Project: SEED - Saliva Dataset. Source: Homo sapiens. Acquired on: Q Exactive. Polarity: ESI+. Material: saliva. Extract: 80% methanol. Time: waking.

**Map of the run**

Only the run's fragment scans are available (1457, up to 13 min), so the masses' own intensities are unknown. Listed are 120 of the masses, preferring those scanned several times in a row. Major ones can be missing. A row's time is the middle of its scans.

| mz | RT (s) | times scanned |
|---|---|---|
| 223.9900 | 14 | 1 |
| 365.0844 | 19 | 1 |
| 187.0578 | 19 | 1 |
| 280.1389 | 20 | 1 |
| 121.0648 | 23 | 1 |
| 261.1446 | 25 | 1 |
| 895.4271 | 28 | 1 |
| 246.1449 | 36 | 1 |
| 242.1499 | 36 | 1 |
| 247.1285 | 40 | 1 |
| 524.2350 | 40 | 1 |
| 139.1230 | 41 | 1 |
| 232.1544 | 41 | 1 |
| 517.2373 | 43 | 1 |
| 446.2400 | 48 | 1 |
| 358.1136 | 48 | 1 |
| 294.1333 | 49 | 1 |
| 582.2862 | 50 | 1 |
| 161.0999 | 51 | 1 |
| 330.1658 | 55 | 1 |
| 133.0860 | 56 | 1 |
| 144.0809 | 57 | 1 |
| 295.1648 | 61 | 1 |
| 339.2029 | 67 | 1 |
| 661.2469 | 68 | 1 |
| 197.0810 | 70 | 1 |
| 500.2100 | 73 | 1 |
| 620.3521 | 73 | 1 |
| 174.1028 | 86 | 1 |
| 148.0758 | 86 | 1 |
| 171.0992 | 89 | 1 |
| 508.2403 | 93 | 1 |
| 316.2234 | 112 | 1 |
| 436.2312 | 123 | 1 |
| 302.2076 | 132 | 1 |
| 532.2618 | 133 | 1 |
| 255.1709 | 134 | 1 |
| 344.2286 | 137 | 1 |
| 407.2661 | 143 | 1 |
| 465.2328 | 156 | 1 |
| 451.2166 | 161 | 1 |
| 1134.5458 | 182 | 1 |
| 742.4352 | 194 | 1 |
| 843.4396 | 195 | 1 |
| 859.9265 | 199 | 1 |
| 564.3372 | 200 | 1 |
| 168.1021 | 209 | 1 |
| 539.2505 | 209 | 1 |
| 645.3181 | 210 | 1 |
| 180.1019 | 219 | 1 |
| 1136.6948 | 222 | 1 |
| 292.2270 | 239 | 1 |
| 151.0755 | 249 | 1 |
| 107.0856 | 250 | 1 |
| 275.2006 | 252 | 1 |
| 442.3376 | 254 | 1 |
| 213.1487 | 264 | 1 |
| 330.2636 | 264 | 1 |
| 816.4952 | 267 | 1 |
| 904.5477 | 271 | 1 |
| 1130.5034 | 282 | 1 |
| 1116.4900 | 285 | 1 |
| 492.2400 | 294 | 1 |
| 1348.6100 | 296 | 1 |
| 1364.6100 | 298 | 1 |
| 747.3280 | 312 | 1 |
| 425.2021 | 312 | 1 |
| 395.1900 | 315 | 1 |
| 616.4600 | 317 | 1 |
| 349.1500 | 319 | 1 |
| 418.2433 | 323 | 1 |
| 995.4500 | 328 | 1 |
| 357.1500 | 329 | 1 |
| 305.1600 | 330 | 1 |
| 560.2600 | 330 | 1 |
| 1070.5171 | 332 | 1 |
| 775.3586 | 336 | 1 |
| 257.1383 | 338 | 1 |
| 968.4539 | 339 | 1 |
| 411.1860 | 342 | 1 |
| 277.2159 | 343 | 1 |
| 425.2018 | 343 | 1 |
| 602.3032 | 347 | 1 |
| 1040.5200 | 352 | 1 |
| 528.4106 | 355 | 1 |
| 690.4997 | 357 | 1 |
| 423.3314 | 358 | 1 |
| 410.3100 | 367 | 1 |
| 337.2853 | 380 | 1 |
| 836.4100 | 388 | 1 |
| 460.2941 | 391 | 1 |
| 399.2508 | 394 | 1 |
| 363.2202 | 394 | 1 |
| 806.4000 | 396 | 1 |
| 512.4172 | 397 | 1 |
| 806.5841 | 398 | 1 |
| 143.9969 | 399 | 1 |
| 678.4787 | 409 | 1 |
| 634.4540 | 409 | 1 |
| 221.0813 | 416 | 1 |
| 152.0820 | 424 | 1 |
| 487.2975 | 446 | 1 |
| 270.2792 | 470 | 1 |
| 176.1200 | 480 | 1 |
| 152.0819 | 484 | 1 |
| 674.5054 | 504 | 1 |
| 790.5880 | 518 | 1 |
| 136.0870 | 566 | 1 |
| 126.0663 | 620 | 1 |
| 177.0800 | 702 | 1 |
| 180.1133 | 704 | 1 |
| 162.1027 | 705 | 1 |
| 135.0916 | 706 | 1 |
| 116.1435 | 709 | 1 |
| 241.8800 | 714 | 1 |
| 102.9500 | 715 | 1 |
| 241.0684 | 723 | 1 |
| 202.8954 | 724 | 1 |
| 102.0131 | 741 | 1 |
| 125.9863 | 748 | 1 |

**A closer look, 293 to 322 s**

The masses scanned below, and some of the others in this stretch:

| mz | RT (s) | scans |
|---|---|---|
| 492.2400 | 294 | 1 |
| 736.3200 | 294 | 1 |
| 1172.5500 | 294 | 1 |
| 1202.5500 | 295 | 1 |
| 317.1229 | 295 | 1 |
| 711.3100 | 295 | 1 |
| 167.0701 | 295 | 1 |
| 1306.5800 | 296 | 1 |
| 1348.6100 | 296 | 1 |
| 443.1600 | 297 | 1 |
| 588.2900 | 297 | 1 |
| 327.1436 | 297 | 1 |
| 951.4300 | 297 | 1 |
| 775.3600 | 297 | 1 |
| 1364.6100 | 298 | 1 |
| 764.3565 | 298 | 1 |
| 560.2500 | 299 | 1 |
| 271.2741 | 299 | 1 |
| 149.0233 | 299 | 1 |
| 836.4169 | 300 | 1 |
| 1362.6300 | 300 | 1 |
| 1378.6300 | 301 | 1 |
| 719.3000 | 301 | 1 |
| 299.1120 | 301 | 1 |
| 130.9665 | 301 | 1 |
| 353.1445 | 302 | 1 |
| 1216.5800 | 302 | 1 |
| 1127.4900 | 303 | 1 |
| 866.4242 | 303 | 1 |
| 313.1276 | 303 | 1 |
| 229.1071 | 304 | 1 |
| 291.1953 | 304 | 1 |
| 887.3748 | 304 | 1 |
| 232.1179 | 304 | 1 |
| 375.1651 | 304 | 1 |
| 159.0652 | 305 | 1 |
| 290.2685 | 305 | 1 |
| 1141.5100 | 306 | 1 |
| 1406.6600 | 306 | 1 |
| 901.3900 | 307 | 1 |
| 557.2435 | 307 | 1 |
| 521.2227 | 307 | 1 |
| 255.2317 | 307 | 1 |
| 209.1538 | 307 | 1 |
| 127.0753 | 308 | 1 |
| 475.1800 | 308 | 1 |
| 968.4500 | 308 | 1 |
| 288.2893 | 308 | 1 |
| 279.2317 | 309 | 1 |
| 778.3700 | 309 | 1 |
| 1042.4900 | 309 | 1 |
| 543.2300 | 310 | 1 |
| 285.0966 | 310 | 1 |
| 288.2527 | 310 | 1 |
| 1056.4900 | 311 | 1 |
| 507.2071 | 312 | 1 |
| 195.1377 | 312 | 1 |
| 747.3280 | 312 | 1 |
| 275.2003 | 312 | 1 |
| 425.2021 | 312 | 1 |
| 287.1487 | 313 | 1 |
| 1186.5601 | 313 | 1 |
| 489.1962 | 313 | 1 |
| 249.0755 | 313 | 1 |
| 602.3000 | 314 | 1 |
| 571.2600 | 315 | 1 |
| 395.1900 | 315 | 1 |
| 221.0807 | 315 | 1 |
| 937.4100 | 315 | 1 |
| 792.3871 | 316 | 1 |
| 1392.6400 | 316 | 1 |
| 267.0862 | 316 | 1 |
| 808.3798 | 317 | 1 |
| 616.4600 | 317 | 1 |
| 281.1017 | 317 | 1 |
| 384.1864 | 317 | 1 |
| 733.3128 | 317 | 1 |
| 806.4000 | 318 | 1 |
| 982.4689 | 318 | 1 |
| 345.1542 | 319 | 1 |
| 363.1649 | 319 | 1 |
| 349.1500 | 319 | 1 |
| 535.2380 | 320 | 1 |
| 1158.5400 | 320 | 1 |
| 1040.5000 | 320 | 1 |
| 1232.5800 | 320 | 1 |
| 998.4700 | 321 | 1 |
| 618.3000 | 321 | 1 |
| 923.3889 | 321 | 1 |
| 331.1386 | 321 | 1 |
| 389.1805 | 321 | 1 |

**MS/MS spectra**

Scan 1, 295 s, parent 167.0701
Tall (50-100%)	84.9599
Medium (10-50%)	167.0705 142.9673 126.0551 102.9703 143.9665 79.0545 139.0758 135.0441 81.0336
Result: Ion formula probably C9H11O3+. Some main peaks are unassigned, so the spectrum may be mixed.

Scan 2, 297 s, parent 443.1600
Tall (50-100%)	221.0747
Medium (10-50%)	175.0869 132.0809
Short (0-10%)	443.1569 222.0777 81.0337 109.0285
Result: By mass alone: 132.0809 C9H10N+. Tentative formulas, best first: C18H27N4O7S+, score 0.33. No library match.

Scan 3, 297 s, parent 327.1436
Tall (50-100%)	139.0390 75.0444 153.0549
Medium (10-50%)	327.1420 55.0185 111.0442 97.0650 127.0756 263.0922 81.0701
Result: Ion formula probably C16H23O7+. This ion alone may not settle the call. Confidence 0.77.
Assigned peaks: m/z 55.0185 C3H3O+; m/z 75.0444 C3H7O2+; m/z 81.0701 C6H9+; m/z 97.0650 C6H9O+; m/z 111.0442 C6H7O2+; m/z 127.0756 C7H11O2+; m/z 139.0390 C7H7O3+; m/z 153.0549 C8H9O3+; m/z 263.0922 C14H15O5+; m/z 327.1420 precursor

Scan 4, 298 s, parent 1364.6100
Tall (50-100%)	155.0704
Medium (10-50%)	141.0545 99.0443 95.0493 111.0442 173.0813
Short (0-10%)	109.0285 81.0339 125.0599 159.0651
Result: By mass alone: 155.0704 C8H11O3+, 141.0545 C7H9O3+, 125.0599 C7H9O2+, 111.0442 C6H7O2+, 109.0285 C6H5O2+, 99.0443 C5H7O2+, 95.0493 C6H7O+, 81.0339 C5H5O+. No formula scored well. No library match.

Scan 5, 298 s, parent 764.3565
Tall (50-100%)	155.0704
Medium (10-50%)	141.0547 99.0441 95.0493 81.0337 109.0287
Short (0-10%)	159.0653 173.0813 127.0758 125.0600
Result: Ion C31H58NO20+, likely [M+NH4]+ of C31H54O20; structure open. Confidence 0.85.
Assigned peaks: m/z 81.0337 C5H5O+; m/z 95.0493 C6H7O+; m/z 99.0441 C5H7O2+; m/z 109.0287 C6H5O2+; m/z 125.0600 C7H9O2+; m/z 127.0758 C7H11O2+; m/z 141.0547 C7H9O3+; m/z 155.0704 C8H11O3+; m/z 159.0653 C7H11O4+; m/z 173.0813 C8H13O4+

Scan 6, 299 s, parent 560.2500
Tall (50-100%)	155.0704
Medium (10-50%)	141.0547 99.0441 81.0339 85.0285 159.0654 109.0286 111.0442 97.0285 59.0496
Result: Tentative formulas, best first: C29H38NO10+, score 0.66. Top candidate: [M+NH4]+ of C29H34O10. Assuming C29H38NO10+: assigned ions: 159.0654 C7H11O4+, 155.0704 C8H11O3+, 141.0547 C7H9O3+, 111.0442 C6H7O2+, 109.0286 C6H5O2+, 99.0441 C5H7O2+, 97.0285 C5H5O2+, 85.0285 C4H5O2+, 81.0339 C5H5O+, 59.0496 C3H7O+. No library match.

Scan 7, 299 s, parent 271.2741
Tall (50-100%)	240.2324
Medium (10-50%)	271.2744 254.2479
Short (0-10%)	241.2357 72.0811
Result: [M+H]+ of C16H34N2O; a weak lead is N-[3-(methylamino)propyl]dodecanamide, CCCCCCCCCCCC(=O)NCCCNC or something close to it. Confidence 0.66.
Assigned peaks: m/z 240.2324 C15H30NO+; m/z 254.2479 C16H32NO+; m/z 271.2744 precursor

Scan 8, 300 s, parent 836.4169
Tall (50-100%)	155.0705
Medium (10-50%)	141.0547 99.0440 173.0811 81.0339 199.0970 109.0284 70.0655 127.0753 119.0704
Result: Ion formula probably C37H58N9O13+. The call may need more than this one scan. Confidence 0.50.
Assigned peaks: m/z 70.0655 C4H8N+; m/z 81.0339 C5H5O+; m/z 99.0440 C5H7O2+; m/z 109.0284 C6H5O2+; m/z 119.0704 C5H11O3+; m/z 127.0753 C7H11O2+; m/z 141.0547 C7H9O3+; m/z 155.0705 C8H11O3+; m/z 173.0811 C8H13O4+; m/z 199.0970 C10H15O4+

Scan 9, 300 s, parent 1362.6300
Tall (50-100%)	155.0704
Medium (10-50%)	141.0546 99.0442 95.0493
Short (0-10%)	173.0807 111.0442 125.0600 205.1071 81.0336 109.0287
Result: By mass alone: 155.0704 C8H11O3+, 141.0546 C7H9O3+, 125.0600 C7H9O2+, 111.0442 C6H7O2+, 109.0287 C6H5O2+, 99.0442 C5H7O2+, 95.0493 C6H7O+, 81.0336 C5H5O+. No formula scored well. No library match.

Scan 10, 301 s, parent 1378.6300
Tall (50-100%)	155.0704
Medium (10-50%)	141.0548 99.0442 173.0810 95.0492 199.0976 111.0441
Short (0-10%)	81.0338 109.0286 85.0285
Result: By mass alone: 155.0704 C8H11O3+, 141.0548 C7H9O3+, 111.0441 C6H7O2+, 109.0286 C6H5O2+, 99.0442 C5H7O2+, 95.0492 C6H7O+, 85.0285 C4H5O2+, 81.0338 C5H5O+. No formula scored well. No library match.

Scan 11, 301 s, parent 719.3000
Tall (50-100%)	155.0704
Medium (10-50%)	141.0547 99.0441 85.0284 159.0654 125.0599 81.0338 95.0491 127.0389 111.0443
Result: By mass alone: 159.0654 C7H11O4+, 155.0704 C8H11O3+, 141.0547 C7H9O3+, 127.0389 C6H7O3+, 125.0599 C7H9O2+, 111.0443 C6H7O2+, 99.0441 C5H7O2+, 95.0491 C6H7O+, 85.0284 C4H5O2+, 81.0338 C5H5O+. Tentative formulas, best first: C47H43O7+, score 0.17. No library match.

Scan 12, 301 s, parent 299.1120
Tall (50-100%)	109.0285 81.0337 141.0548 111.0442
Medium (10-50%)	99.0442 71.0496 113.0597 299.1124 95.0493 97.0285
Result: Ion formula probably C14H19O7+. Confidence 0.56.
Assigned peaks: m/z 71.0496 C4H7O+; m/z 81.0337 C5H5O+; m/z 95.0493 C6H7O+; m/z 97.0285 C5H5O2+; m/z 99.0442 C5H7O2+; m/z 109.0285 C6H5O2+; m/z 111.0442 C6H7O2+; m/z 113.0597 C6H9O2+; m/z 141.0548 C7H9O3+; m/z 299.1124 precursor

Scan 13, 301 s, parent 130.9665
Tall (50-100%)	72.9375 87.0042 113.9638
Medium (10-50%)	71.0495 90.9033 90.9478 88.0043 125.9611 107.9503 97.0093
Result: Probably not a sample metabolite as such: iron adduct ion, FeC2H5NO2+. Confidence 0.97.

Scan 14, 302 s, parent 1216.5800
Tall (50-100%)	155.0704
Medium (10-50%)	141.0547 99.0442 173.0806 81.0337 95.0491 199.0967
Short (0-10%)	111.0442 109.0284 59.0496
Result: By mass alone: 155.0704 C8H11O3+, 141.0547 C7H9O3+, 111.0442 C6H7O2+, 109.0284 C6H5O2+, 99.0442 C5H7O2+, 95.0491 C6H7O+, 81.0337 C5H5O+, 59.0496 C3H7O+. No formula scored well. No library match.

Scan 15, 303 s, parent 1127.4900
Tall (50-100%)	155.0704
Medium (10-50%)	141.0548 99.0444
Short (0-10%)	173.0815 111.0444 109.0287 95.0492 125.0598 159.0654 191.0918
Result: [M+H]+ of C54H78O25; a weak lead is Demethyl chromomycin A4, COC(C(=O)C(O)C(C)O)C1Cc2cc3cc(OC4CC(OC5CC(O)C(OC)C(C)O5)C(OC(C)=O)C(C)O4)c(C)c(O)c3c(O)c2C(=O)C1OC1CC(OC2CC(OC3CC(C)(O)C(O)C(C)O3)C(O)C(C)O2)C(O)CO1 or something close to it. Confidence 0.51.
Assigned peaks: m/z 95.0492 C6H7O+; m/z 99.0444 C5H7O2+; m/z 109.0287 C6H5O2+; m/z 111.0444 C6H7O2+; m/z 125.0598 C7H9O2+; m/z 141.0548 C7H9O3+; m/z 155.0704 C8H11O3+; m/z 159.0654 C7H11O4+; m/z 173.0815 C8H13O4+; m/z 191.0918 C8H15O5+

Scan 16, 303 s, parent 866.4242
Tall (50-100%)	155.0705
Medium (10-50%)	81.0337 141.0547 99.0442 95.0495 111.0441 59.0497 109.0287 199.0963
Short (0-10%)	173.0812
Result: By mass alone: 173.0812 C8H13O4+, 155.0705 C8H11O3+, 141.0547 C7H9O3+, 111.0441 C6H7O2+, 109.0287 C6H5O2+, 99.0442 C5H7O2+, 95.0495 C6H7O+, 81.0337 C5H5O+, 59.0497 C3H7O+. No formula scored well. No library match.

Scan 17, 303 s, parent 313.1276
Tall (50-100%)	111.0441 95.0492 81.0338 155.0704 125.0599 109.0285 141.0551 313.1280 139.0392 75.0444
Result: Ion formula probably C15H21O7+. Confidence 0.56.
Assigned peaks: m/z 75.0444 C3H7O2+; m/z 81.0338 C5H5O+; m/z 95.0492 C6H7O+; m/z 109.0285 C6H5O2+; m/z 111.0441 C6H7O2+; m/z 125.0599 C7H9O2+; m/z 139.0392 C7H7O3+; m/z 141.0551 C7H9O3+; m/z 155.0704 C8H11O3+; m/z 313.1280 precursor

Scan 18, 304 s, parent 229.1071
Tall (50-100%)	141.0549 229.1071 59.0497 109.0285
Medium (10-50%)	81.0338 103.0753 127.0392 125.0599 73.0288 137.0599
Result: The ion is C11H17O5+. Confidence 0.96.
Assigned peaks: m/z 59.0497 C3H7O+; m/z 73.0288 C3H5O2+; m/z 81.0338 C5H5O+; m/z 103.0753 C5H11O2+; m/z 109.0285 C6H5O2+; m/z 125.0599 C7H9O2+; m/z 127.0392 C6H7O3+; m/z 137.0599 C8H9O2+; m/z 141.0549 C7H9O3+; m/z 229.1071 precursor

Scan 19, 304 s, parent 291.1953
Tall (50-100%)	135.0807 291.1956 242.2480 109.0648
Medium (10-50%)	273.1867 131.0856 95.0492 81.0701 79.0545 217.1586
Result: The ion is C18H27O3+. Confidence 1.00.
Assigned peaks: m/z 79.0545 C6H7+; m/z 81.0701 C6H9+; m/z 95.0492 C6H7O+; m/z 109.0648 C7H9O+; m/z 131.0856 C10H11+; m/z 135.0807 C9H11O+; m/z 217.1586 C15H21O+; m/z 291.1956 precursor

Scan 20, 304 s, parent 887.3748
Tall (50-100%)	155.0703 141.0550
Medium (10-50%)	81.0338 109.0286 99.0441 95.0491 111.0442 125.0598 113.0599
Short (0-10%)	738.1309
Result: By mass alone: 155.0703 C8H11O3+, 141.0550 C7H9O3+, 125.0598 C7H9O2+, 113.0599 C6H9O2+, 111.0442 C6H7O2+, 109.0286 C6H5O2+, 99.0441 C5H7O2+, 95.0491 C6H7O+, 81.0338 C5H5O+. No formula scored well. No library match.

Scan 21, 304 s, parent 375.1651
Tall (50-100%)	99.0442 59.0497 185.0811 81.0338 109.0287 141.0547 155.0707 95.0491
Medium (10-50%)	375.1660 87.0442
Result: Ion formula probably C17H27O9+. Confidence 0.90.
Assigned peaks: m/z 59.0497 C3H7O+; m/z 81.0338 C5H5O+; m/z 87.0442 C4H7O2+; m/z 95.0491 C6H7O+; m/z 99.0442 C5H7O2+; m/z 109.0287 C6H5O2+; m/z 141.0547 C7H9O3+; m/z 155.0707 C8H11O3+; m/z 185.0811 C9H13O4+; m/z 375.1660 precursor

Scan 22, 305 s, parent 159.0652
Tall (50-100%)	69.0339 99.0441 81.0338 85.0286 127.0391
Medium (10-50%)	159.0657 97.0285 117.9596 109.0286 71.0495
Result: The ion is C7H11O4+. Confidence 0.99.
Assigned peaks: m/z 69.0339 C4H5O+; m/z 71.0495 C4H7O+; m/z 81.0338 C5H5O+; m/z 85.0286 C4H5O2+; m/z 97.0285 C5H5O2+; m/z 99.0441 C5H7O2+; m/z 109.0286 C6H5O2+; m/z 127.0391 C6H7O3+; m/z 159.0657 precursor

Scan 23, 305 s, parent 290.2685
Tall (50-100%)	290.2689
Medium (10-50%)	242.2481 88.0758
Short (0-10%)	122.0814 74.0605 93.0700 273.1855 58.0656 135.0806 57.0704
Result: Ion C16H36NO3+, likely [M+H]+ of C16H35NO3; structure open. Confidence 0.85. Class: Organonitrogen compounds.
Candidates for C16H35NO3 [M+H]+, with the chance of each: N,N-bis(2-hydroxyethyl)dodecan-1-amine oxide, CCCCCCCCCCCC[N+]([O-])(CCO)CCO, p=49%; other, p=51%
Assigned peaks: m/z 57.0704 C4H9+; m/z 58.0656 C3H8N+; m/z 74.0605 C3H8NO+; m/z 88.0758 C4H10NO+; m/z 93.0700 C7H9+; m/z 122.0814 C4H12NO3+; m/z 242.2481 C15H32NO+; m/z 290.2689 precursor

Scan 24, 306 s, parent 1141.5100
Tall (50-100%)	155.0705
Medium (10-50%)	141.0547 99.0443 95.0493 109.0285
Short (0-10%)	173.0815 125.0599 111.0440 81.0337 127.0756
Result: Ion formula probably C48H85O30+. This ion alone may not settle the call. Confidence 0.74.
Assigned peaks: m/z 81.0337 C5H5O+; m/z 95.0493 C6H7O+; m/z 99.0443 C5H7O2+; m/z 109.0285 C6H5O2+; m/z 111.0440 C6H7O2+; m/z 125.0599 C7H9O2+; m/z 141.0547 C7H9O3+; m/z 155.0705 C8H11O3+; m/z 173.0815 C8H13O4+

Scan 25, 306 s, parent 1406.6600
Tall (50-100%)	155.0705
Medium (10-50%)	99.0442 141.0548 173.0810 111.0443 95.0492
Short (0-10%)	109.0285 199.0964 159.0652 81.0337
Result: By mass alone: 155.0705 C8H11O3+, 141.0548 C7H9O3+, 111.0443 C6H7O2+, 109.0285 C6H5O2+, 99.0442 C5H7O2+, 95.0492 C6H7O+, 81.0337 C5H5O+. No formula scored well. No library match.

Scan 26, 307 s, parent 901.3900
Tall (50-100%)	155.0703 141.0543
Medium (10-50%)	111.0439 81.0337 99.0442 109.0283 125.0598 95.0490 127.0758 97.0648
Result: By mass alone: 155.0703 C8H11O3+, 127.0758 C7H11O2+, 125.0598 C7H9O2+, 111.0439 C6H7O2+, 109.0283 C6H5O2+, 99.0442 C5H7O2+, 97.0648 C6H9O+, 95.0490 C6H7O+, 81.0337 C5H5O+. No formula scored well. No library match.

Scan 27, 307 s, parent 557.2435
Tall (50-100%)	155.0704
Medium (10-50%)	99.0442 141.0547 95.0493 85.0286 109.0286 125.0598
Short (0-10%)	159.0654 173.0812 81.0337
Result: The ion is C23H41O15+. Confidence 0.97.
Assigned peaks: m/z 81.0337 C5H5O+; m/z 85.0286 C4H5O2+; m/z 95.0493 C6H7O+; m/z 99.0442 C5H7O2+; m/z 109.0286 C6H5O2+; m/z 125.0598 C7H9O2+; m/z 141.0547 C7H9O3+; m/z 155.0704 C8H11O3+; m/z 159.0654 C7H11O4+; m/z 173.0812 C8H13O4+

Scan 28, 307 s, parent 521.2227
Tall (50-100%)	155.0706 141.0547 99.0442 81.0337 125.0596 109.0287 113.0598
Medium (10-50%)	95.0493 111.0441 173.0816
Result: The ion is C23H37O13+. Confidence 0.93.
Assigned peaks: m/z 81.0337 C5H5O+; m/z 95.0493 C6H7O+; m/z 99.0442 C5H7O2+; m/z 109.0287 C6H5O2+; m/z 111.0441 C6H7O2+; m/z 113.0598 C6H9O2+; m/z 125.0596 C7H9O2+; m/z 141.0547 C7H9O3+; m/z 155.0706 C8H11O3+; m/z 173.0816 C8H13O4+

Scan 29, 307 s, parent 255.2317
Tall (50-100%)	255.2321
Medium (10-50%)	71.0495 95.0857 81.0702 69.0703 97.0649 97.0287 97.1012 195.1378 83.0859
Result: The ion is C16H31O2+. Confidence 1.00.
Assigned peaks: m/z 69.0703 C5H9+; m/z 71.0495 C4H7O+; m/z 81.0702 C6H9+; m/z 83.0859 C6H11+; m/z 95.0857 C7H11+; m/z 97.0649 C6H9O+; m/z 97.1012 C7H13+; m/z 255.2321 precursor

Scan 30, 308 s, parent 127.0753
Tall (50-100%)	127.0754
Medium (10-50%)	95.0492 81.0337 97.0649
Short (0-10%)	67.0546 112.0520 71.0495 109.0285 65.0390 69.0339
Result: The ion is C7H11O2+. Confidence 1.00.
Assigned peaks: m/z 65.0390 C5H5+; m/z 67.0546 C5H7+; m/z 69.0339 C4H5O+; m/z 71.0495 C4H7O+; m/z 81.0337 C5H5O+; m/z 95.0492 C6H7O+; m/z 97.0649 C6H9O+; m/z 127.0754 precursor

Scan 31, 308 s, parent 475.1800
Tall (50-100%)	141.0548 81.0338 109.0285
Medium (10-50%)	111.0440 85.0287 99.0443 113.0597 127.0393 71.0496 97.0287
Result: Tentative formulas, best first: C21H31O12+, score 0.73. Top candidate: [M+H]+ of C21H30O12. Assuming C21H31O12+: peaks explained: 141.0548 C7H9O3+, 127.0393 C6H7O3+, 113.0597 C6H9O2+, 111.0440 C6H7O2+, 109.0285 C6H5O2+, 99.0443 C5H7O2+, 97.0287 C5H5O2+, 85.0287 C4H5O2+, 81.0338 C5H5O+, 71.0496 C4H7O+. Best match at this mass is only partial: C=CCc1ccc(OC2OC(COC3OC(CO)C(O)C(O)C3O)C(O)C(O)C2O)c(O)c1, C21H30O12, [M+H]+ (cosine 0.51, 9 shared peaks). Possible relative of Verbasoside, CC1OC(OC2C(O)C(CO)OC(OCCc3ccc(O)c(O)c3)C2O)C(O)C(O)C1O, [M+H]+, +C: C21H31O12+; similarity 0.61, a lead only.

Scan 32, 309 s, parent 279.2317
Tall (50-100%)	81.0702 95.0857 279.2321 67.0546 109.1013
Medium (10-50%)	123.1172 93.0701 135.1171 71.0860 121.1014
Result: The ion is C18H31O2+. Confidence 1.00.
Assigned peaks: m/z 67.0546 C5H7+; m/z 71.0860 C5H11+; m/z 81.0702 C6H9+; m/z 93.0701 C7H9+; m/z 95.0857 C7H11+; m/z 109.1013 C8H13+; m/z 121.1014 C9H13+; m/z 123.1172 C9H15+; m/z 135.1171 C10H15+; m/z 279.2321 precursor

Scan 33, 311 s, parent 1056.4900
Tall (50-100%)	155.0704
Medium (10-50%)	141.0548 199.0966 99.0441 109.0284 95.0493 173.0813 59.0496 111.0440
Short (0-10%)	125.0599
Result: By mass alone: 173.0813 C8H13O4+, 155.0704 C8H11O3+, 141.0548 C7H9O3+, 125.0599 C7H9O2+, 111.0440 C6H7O2+, 109.0284 C6H5O2+, 99.0441 C5H7O2+, 95.0493 C6H7O+, 59.0496 C3H7O+. No formula scored well. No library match.

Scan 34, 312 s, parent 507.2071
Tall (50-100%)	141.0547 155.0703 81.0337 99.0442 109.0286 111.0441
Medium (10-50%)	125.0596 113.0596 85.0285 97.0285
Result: The ion is C22H35O13+. Confidence 0.94.
Assigned peaks: m/z 81.0337 C5H5O+; m/z 85.0285 C4H5O2+; m/z 97.0285 C5H5O2+; m/z 99.0442 C5H7O2+; m/z 109.0286 C6H5O2+; m/z 111.0441 C6H7O2+; m/z 113.0596 C6H9O2+; m/z 125.0596 C7H9O2+; m/z 141.0547 C7H9O3+; m/z 155.0703 C8H11O3+

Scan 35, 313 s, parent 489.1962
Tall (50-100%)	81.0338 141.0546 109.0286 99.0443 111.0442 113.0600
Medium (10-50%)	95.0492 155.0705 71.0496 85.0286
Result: Ion formula probably C22H33O12+. Confidence 0.81.
Assigned peaks: m/z 71.0496 C4H7O+; m/z 81.0338 C5H5O+; m/z 85.0286 C4H5O2+; m/z 95.0492 C6H7O+; m/z 99.0443 C5H7O2+; m/z 109.0286 C6H5O2+; m/z 111.0442 C6H7O2+; m/z 113.0600 C6H9O2+; m/z 141.0546 C7H9O3+; m/z 155.0705 C8H11O3+

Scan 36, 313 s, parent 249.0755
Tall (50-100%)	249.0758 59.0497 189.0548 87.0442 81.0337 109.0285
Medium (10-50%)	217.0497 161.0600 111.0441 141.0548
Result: The ion is C13H13O5+. Confidence 0.93.
Assigned peaks: m/z 59.0497 C3H7O+; m/z 81.0337 C5H5O+; m/z 87.0442 C4H7O2+; m/z 109.0285 C6H5O2+; m/z 111.0441 C6H7O2+; m/z 141.0548 C7H9O3+; m/z 161.0600 C10H9O2+; m/z 189.0548 C11H9O3+; m/z 217.0497 C12H9O4+; m/z 249.0758 precursor

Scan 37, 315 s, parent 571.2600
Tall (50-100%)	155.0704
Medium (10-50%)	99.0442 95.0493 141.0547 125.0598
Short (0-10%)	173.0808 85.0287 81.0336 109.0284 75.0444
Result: Ion formula probably C24H43O15+. Confidence 0.82.
Assigned peaks: m/z 75.0444 C3H7O2+; m/z 81.0336 C5H5O+; m/z 85.0287 C4H5O2+; m/z 95.0493 C6H7O+; m/z 99.0442 C5H7O2+; m/z 109.0284 C6H5O2+; m/z 125.0598 C7H9O2+; m/z 141.0547 C7H9O3+; m/z 155.0704 C8H11O3+; m/z 173.0808 C8H13O4+

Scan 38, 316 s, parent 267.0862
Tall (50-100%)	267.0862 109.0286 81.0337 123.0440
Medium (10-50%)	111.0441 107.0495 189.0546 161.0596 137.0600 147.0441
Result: Ion formula probably C13H15O6+. Confidence 0.63.
Assigned peaks: m/z 81.0337 C5H5O+; m/z 107.0495 C7H7O+; m/z 109.0286 C6H5O2+; m/z 111.0441 C6H7O2+; m/z 123.0440 C7H7O2+; m/z 137.0600 C8H9O2+; m/z 147.0441 C9H7O2+; m/z 161.0596 C10H9O2+; m/z 189.0546 C11H9O3+; m/z 267.0862 precursor

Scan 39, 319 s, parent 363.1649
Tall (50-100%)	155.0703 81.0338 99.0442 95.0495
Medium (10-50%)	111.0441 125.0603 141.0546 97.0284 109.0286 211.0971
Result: The ion is C16H27O9+. Confidence 0.98.
Assigned peaks: m/z 81.0338 C5H5O+; m/z 95.0495 C6H7O+; m/z 97.0284 C5H5O2+; m/z 99.0442 C5H7O2+; m/z 109.0286 C6H5O2+; m/z 111.0441 C6H7O2+; m/z 125.0603 C7H9O2+; m/z 141.0546 C7H9O3+; m/z 155.0703 C8H11O3+; m/z 211.0971 C11H15O4+

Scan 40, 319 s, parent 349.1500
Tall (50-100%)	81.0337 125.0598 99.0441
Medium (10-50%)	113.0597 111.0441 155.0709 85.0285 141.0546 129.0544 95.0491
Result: The ion is C15H25O9+. Confidence 1.00.
Assigned peaks: m/z 81.0337 C5H5O+; m/z 85.0285 C4H5O2+; m/z 95.0491 C6H7O+; m/z 99.0441 C5H7O2+; m/z 111.0441 C6H7O2+; m/z 113.0597 C6H9O2+; m/z 125.0598 C7H9O2+; m/z 129.0544 C6H9O3+; m/z 141.0546 C7H9O3+; m/z 155.0709 C8H11O3+

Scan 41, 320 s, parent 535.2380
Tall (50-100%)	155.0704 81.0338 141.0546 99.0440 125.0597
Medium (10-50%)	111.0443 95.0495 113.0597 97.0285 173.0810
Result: Ion formula probably C24H39O13+. Confidence 0.86.
Assigned peaks: m/z 81.0338 C5H5O+; m/z 95.0495 C6H7O+; m/z 97.0285 C5H5O2+; m/z 99.0440 C5H7O2+; m/z 111.0443 C6H7O2+; m/z 113.0597 C6H9O2+; m/z 125.0597 C7H9O2+; m/z 141.0546 C7H9O3+; m/z 155.0704 C8H11O3+; m/z 173.0810 C8H13O4+

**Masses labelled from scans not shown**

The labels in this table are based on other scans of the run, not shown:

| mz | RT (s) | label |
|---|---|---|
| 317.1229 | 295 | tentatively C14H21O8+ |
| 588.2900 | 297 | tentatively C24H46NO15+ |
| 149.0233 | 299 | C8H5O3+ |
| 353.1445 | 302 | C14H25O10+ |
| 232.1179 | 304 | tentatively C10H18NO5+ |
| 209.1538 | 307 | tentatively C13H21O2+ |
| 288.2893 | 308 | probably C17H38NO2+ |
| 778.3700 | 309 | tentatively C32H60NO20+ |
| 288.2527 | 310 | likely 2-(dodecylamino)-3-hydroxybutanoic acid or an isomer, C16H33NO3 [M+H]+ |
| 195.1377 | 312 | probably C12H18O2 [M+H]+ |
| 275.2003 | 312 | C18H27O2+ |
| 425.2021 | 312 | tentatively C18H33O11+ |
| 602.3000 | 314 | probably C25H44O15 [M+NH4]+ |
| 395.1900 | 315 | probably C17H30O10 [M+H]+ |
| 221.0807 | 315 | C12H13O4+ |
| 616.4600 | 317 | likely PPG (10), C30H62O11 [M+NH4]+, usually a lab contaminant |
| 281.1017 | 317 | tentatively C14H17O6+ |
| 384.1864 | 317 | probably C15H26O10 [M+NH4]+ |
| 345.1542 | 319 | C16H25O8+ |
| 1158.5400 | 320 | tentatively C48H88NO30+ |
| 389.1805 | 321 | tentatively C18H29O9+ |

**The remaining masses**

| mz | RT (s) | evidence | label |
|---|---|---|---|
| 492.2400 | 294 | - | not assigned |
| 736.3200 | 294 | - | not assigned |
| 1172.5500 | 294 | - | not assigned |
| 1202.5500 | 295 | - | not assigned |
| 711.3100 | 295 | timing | probably [M+H-2H2O]+ of the molecule that gives 764.3565 (C31H54O20) |
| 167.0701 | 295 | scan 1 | tentatively C9H11O3+ (the spectrum may be mixed) |
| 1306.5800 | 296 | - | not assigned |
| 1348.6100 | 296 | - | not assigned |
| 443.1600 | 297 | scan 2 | not assigned |
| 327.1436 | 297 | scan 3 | tentatively C16H23O7+ |
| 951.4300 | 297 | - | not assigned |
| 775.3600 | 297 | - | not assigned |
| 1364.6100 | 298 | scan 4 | not assigned |
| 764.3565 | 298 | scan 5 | probably C31H54O20 [M+NH4]+ |
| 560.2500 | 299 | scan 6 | not assigned |
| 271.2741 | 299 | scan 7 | tentatively N-[3-(methylamino)propyl]dodecanamide or an isomer, C16H34N2O [M+H]+, usually a lab contaminant |
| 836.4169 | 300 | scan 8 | tentatively C37H58N9O13+ |
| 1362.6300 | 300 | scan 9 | not assigned |
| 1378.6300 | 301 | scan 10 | not assigned |
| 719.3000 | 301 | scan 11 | not assigned |
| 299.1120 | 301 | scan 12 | tentatively C14H19O7+ |
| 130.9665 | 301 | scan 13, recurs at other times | probably an iron adduct ion (perhaps background, or a peak's tail) |
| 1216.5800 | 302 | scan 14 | not assigned |
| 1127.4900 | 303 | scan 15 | tentatively Demethyl chromomycin A4 or an isomer, C54H78O25 [M+H]+ |
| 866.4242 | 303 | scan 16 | not assigned |
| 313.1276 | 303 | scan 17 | tentatively C15H21O7+ |
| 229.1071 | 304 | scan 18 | C11H17O5+ |
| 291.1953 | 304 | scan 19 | C18H27O3+ |
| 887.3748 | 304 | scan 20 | not assigned |
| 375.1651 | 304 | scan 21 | tentatively C17H27O9+ |
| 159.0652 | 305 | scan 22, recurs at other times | C7H11O4+ (perhaps background, or a peak's tail) |
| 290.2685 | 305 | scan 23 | probably C16H35NO3 [M+H]+ |
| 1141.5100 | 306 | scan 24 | tentatively C48H85O30+ |
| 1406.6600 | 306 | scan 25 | not assigned |
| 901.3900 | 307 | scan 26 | not assigned |
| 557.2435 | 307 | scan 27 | C23H41O15+ |
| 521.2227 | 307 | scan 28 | C23H37O13+ |
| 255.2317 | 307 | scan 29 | C16H31O2+ |
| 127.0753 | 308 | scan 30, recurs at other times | C7H11O2+ (perhaps background, or a peak's tail) |
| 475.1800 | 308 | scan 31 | not assigned |
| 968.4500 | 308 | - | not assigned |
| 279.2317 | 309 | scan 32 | C18H31O2+ |
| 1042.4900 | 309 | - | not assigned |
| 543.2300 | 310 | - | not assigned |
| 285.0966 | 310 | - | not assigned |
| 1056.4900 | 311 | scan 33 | not assigned |
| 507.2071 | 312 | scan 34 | C22H35O13+ |
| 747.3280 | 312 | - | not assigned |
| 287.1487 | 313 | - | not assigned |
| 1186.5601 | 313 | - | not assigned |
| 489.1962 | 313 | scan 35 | tentatively C22H33O12+ |
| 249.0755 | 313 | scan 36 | C13H13O5+ |
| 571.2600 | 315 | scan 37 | tentatively C24H43O15+ |
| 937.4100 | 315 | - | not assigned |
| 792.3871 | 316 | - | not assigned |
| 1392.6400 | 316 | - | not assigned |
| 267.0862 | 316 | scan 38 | tentatively C13H15O6+ |
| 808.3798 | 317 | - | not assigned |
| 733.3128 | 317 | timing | probably [2M+H]+ of the molecule that gives 384.1864 (C15H26O10) |
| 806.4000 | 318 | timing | probably [2M+NH4]+ of the molecule that gives 395.1900 (C17H30O10) |
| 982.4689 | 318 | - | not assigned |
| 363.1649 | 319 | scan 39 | C16H27O9+ |
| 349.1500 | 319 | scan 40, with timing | probably [M+H-H2O]+ of the molecule that gives 384.1864 (C15H26O10) |
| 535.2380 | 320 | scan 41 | tentatively C24H39O13+ |
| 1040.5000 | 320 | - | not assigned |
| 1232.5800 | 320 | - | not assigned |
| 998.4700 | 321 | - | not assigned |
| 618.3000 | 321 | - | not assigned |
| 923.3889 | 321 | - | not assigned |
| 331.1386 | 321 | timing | probably [M+H-2H2O]+ of the molecule that gives 384.1864 (C15H26O10) |

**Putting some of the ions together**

- At 298 s, 2 masses probably come from one molecule, C31H54O20: 764.3565 [M+NH4]+ and 711.3100 [M+H-2H2O]+.
- At 315 s, 2 masses probably come from one molecule, C17H30O10: 395.1900 [M+H]+ and 806.4000 [2M+NH4]+.
- At 317 s, 4 masses probably come from one molecule, C15H26O10: 384.1864 [M+NH4]+, 349.1500 [M+H-H2O]+, 331.1386 [M+H-2H2O]+ and 733.3128 [2M+H]+.